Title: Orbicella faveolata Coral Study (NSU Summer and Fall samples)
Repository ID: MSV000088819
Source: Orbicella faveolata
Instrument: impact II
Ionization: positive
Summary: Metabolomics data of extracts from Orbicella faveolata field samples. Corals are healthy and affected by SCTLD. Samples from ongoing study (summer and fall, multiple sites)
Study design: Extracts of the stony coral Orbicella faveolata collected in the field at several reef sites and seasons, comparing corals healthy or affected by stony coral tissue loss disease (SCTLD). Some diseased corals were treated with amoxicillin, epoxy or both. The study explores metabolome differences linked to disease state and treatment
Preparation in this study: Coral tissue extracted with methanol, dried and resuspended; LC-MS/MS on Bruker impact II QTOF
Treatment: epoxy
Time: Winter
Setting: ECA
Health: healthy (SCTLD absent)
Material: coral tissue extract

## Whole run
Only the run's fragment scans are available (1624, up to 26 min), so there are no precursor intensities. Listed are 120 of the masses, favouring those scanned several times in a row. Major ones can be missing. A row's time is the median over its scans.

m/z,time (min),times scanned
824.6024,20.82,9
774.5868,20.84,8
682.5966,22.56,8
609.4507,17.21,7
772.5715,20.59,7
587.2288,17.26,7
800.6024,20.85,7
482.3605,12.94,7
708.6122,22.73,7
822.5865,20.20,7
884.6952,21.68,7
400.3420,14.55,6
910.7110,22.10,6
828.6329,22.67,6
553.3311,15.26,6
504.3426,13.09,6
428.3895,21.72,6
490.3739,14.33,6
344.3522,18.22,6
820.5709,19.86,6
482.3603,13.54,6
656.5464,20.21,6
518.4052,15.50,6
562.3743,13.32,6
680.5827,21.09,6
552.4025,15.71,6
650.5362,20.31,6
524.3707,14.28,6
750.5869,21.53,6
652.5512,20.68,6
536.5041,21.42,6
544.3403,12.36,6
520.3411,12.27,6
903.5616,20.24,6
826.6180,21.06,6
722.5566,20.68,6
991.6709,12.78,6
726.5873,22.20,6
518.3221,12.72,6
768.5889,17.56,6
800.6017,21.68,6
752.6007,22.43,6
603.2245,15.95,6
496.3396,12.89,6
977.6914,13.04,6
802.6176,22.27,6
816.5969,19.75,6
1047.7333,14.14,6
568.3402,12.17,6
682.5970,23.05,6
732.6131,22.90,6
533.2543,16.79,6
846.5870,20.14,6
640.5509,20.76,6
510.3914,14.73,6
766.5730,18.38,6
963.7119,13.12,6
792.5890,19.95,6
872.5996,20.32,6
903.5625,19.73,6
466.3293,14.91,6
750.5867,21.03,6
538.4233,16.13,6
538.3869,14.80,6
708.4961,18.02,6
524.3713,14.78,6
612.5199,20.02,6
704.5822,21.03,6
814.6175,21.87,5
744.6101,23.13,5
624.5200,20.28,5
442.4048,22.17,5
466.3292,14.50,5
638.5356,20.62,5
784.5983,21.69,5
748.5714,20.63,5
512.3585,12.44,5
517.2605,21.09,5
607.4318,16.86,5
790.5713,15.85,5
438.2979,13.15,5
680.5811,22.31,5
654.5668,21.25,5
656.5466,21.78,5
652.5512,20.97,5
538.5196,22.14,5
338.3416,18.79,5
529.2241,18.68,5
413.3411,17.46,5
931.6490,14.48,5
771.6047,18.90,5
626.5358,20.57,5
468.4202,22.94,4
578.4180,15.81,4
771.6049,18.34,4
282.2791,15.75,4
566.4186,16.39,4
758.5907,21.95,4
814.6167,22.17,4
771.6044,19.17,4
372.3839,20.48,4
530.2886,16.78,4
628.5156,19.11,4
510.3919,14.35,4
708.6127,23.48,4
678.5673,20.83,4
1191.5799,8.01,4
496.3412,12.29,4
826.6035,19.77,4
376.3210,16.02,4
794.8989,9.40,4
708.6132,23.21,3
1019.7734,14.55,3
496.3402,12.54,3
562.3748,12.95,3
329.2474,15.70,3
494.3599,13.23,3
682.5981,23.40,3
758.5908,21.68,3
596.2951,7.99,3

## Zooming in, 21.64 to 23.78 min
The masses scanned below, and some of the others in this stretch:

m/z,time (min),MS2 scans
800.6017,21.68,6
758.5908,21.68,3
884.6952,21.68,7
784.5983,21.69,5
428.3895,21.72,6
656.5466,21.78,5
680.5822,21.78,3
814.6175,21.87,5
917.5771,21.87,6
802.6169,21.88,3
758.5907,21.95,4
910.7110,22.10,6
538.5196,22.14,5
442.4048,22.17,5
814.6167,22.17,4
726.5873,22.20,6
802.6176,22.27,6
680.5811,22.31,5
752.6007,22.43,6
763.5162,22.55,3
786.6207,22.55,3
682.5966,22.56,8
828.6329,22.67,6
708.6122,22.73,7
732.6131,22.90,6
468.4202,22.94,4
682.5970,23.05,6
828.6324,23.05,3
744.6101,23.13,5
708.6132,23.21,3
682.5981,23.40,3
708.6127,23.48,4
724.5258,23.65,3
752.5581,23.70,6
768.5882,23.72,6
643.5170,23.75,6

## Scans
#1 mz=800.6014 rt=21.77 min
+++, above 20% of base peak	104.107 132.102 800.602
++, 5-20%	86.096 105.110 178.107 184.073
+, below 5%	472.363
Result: Assigned product ions: 178.107 C7H16NO4+, 132.102 C6H14NO2+, 104.107 C5H14NO+. Tentative composition C48H82NO8+.

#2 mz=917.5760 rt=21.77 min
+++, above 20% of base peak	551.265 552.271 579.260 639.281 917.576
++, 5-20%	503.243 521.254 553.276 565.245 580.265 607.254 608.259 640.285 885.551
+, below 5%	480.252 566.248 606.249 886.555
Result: Losses from the precursor: CH4O to 885.551. Ion C56H77N4O7+, likely [M+H]+ of C56H76N4O7; structure open. Class: Tetrapyrroles and derivatives. A better scan would help confirm this.
Chance of each structure for C56H76N4O7 [M+H]+:
  C=Cc1c(C)c2cc3nc(c4c5nc(cc6[nH]c(cc1[nH]2)c(C)c6CC)C(C)=C5C(=O)OC4(OC)C(=O)OC)C(CCC(=O)OCC=C(C)CCCC(C)CCCC(C)CCCC(C)C)C3C 29%
  C=Cc1c2[nH]c(c1C)C=C1N=C(C(=C(O)C(=O)OC)C3=NC(=CC4=NC(=C2)C(C)=C4CC)C(C)=C3C(=O)OC)C(CCC(=O)OCC=C(C)CCCC(C)CCCC(C)CCCC(C)C)C1C 20%
  not listed 51%

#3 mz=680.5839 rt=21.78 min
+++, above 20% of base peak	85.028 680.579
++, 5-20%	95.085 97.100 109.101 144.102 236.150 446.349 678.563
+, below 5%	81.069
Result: Tentative formulas, best first: C41H78NO6+ 0.53. Assuming C41H78NO6+: assigned product ions: 446.349 C24H48NO6+, 236.150 C10H22NO5+, 109.101 C8H13+, 97.100 C7H13+, 95.085 C7H11+, 85.028 C4H5O2+.

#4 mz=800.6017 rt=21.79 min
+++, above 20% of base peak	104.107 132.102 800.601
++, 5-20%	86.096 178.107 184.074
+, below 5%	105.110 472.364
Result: Assigned ions: 178.107 C7H16NO4+, 132.102 C6H14NO2+, 104.107 C5H14NO+. Tentative composition C48H82NO8+.

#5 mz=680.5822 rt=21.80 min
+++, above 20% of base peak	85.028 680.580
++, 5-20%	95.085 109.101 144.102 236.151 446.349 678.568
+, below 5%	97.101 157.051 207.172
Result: By mass alone: 144.102 C7H14NO2+, 109.101 C8H13+, 97.101 C7H13+, 95.085 C7H11+, 85.028 C4H5O2+.

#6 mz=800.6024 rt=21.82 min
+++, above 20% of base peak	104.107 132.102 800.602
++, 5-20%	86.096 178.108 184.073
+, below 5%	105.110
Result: Assigned ions: 178.108 C7H16NO4+, 132.102 C6H14NO2+, 104.107 C5H14NO+. Tentative composition C48H82NO8+.

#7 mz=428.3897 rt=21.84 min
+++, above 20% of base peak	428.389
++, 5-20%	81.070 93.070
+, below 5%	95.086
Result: Tentative composition C29H50NO+. A better scan would help confirm this.

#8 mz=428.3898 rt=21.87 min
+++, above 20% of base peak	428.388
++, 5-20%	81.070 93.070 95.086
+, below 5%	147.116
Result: Tentative composition C29H50NO+. A better scan would help confirm this.

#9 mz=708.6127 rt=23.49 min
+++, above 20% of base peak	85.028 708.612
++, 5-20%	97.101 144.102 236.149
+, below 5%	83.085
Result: Assigned ions: 236.149 C10H22NO5+, 97.101 C7H13+, 85.028 C4H5O2+. Formula only (level 4): ion C43H82NO6+; adduct uncertain.

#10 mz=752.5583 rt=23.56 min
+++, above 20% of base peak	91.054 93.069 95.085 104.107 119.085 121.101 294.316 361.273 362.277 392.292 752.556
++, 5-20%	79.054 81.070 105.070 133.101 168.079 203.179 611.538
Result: Assigned product ions: 392.292 C20H43NO4P+, 361.273 C23H37O3+, 119.085 C9H11+, 104.107 C5H14NO+, 95.085 C7H11+, 91.054 C7H7+. Lipid PE O-38:5 (C43H78NO7P, [M+H]+); chains and positions are not fixed.

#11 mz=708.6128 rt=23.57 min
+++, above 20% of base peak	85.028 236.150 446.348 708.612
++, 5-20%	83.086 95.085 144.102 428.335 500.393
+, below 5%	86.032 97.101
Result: Fragments: 500.393 C28H54NO6+, 446.348 C24H48NO6+, 236.150 C10H22NO5+, 85.028 C4H5O2+. The ion is best explained as C43H82NO6+.

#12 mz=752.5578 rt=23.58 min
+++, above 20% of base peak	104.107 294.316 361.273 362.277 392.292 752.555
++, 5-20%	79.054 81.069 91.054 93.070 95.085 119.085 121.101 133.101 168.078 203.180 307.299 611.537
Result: Lipid PE O-38:5 (C43H78NO7P, [M+H]+); chains and positions are not fixed.

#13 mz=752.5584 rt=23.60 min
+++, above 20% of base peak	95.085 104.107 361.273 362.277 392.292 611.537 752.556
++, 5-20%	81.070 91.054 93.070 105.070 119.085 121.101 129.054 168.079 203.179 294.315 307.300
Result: Fragments: 392.292 C20H43NO4P+, 361.273 C23H37O3+. Lipid PE O-38:5 (C43H78NO7P, [M+H]+); chains and positions are not fixed.

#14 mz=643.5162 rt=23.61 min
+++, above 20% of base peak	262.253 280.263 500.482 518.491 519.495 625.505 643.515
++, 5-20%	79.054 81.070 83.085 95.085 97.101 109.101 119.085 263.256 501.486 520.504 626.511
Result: Fragment formulas: 518.491 C34H64NO2+, 262.253 C18H32N+. Ion C36H72N2O5P+, likely [M+H]+ of C36H71N2O5P; structure open.
Chance of each structure for C36H71N2O5P [M+H]+:
  CCCCCCCCCC=CCCC=CC(O)C(COP(=O)(O)CCN)NC(=O)CCCCCCCCCCCCCCC 34%
  not listed 66%

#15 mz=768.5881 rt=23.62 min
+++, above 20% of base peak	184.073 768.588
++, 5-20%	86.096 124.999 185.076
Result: Assigned product ions: 124.999 C2H6O4P+, 86.096 C5H12N+. Level 3: PC O-36:4 | C44H82NO7P | [M+H]+. Sum composition; the individual chains are not resolved.

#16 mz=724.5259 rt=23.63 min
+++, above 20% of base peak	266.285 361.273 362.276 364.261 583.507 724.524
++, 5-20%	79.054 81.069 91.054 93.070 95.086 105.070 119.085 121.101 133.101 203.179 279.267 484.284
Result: Fragment formulas: 583.507 C39H67O3+, 364.261 C18H39NO4P+, 361.273 C23H37O3+. Ion C41H75NO7P+, likely [M+H]+ of C41H74NO7P; structure open.

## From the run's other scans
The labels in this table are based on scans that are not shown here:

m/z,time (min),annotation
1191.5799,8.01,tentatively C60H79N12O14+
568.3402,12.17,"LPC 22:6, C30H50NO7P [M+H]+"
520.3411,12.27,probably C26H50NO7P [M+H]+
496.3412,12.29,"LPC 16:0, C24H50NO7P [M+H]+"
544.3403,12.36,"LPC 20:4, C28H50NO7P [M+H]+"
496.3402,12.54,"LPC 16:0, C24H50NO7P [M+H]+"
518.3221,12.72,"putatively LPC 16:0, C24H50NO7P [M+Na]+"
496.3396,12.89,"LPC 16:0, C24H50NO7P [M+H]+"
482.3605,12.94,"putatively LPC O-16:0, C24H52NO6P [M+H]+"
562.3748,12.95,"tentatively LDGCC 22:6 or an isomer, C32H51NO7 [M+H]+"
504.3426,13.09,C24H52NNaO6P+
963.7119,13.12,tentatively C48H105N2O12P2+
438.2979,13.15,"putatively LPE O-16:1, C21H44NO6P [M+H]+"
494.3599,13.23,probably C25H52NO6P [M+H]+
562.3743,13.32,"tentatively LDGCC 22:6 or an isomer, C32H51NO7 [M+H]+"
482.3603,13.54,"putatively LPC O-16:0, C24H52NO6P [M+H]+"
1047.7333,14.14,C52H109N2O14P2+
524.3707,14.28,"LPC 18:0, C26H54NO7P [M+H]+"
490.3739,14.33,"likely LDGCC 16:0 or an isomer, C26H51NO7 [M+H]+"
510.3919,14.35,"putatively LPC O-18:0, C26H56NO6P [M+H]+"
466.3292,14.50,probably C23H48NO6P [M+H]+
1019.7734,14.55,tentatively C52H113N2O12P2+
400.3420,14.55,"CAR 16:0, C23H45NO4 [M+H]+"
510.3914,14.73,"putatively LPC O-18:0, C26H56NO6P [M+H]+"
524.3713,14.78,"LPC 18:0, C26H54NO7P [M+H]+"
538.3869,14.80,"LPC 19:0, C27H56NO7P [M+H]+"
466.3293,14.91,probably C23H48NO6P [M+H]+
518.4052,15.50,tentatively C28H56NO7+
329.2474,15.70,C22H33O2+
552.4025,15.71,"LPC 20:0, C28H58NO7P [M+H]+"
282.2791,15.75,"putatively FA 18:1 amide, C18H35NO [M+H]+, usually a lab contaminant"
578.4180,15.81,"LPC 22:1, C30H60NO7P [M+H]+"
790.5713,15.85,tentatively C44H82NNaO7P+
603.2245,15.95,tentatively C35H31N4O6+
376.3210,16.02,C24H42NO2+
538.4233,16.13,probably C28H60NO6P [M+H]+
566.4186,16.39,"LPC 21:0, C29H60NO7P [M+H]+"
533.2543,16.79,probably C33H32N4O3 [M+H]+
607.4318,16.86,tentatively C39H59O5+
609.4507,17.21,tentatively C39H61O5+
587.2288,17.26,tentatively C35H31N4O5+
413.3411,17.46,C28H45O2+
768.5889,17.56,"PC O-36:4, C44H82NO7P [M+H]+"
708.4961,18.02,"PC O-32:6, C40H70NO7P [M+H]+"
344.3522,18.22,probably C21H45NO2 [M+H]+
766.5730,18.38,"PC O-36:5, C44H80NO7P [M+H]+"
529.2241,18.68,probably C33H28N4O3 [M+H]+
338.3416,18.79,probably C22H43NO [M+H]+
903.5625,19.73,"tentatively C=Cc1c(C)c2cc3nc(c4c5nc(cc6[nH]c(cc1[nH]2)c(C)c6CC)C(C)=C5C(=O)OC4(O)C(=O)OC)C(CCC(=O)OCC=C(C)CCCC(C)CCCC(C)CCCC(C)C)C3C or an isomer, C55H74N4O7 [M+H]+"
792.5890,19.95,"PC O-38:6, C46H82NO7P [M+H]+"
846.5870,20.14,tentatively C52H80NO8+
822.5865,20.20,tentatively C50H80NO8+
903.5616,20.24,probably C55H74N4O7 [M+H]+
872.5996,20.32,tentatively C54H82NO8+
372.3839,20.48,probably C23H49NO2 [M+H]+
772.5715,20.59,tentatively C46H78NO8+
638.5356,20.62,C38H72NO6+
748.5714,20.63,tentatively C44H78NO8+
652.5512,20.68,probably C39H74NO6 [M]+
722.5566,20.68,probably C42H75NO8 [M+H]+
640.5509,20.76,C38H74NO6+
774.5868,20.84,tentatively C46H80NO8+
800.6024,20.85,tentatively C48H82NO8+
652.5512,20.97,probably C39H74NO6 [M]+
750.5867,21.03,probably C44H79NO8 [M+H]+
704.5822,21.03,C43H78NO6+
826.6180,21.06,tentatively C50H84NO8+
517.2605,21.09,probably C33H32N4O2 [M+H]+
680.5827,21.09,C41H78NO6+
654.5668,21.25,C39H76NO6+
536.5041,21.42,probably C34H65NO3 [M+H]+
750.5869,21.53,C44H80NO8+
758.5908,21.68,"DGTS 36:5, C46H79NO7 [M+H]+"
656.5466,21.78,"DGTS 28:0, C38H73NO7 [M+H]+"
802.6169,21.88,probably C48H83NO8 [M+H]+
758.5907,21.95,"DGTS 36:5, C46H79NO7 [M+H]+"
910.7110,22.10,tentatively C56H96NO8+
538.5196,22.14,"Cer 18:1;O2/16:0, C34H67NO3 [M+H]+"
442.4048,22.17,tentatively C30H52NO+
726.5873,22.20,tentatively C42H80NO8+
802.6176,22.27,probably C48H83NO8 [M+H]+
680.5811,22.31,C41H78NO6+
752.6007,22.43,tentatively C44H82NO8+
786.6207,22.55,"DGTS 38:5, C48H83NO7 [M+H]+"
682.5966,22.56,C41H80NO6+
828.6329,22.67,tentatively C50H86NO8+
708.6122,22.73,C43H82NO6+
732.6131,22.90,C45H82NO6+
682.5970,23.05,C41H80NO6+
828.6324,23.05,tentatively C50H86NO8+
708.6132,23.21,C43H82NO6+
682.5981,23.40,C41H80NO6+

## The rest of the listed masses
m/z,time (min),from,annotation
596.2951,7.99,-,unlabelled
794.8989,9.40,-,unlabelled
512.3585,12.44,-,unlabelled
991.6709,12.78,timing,probably [2M+H]+ of the molecule that gives 518.3221 (putatively LPC 16:0)
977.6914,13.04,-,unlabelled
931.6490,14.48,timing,probably [2M+H]+ of the molecule that gives 466.3292 (C23H48NO6P)
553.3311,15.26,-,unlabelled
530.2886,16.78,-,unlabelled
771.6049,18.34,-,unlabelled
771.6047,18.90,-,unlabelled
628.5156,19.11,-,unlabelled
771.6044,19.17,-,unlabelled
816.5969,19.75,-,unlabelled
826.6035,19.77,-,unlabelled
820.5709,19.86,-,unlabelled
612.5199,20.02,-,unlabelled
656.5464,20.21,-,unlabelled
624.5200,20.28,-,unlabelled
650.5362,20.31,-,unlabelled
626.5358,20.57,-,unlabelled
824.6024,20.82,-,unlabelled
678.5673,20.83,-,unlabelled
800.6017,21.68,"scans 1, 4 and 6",tentatively C48H82NO8+
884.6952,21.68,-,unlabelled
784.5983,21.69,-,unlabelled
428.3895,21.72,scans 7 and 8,tentatively C29H50NO+
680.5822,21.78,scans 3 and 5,unlabelled
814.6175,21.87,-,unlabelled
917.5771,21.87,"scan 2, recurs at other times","probably C56H76N4O7 [M+H]+ (perhaps background, or a peak's tail)"
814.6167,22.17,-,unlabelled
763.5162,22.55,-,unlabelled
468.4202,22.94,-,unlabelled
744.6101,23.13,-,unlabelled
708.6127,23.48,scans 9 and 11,C43H82NO6+
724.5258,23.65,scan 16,probably C41H74NO7P [M+H]+
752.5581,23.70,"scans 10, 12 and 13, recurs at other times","PE O-38:5, C43H78NO7P [M+H]+ (perhaps background, or a peak's tail)"
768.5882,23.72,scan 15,"PC O-36:4, C44H82NO7P [M+H]+"
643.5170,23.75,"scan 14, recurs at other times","probably C36H71N2O5P [M+H]+ (perhaps background, or a peak's tail)"

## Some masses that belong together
- At 12.72 min, 2 masses probably come from one molecule, putatively LPC 16:0 (C24H50NO7P): 518.3221 [M+Na]+ and 991.6709 [2M+H]+.
- At 14.50 min, 2 masses probably come from one molecule, C23H48NO6P: 466.3292 [M+H]+ and 931.6490 [2M+H]+.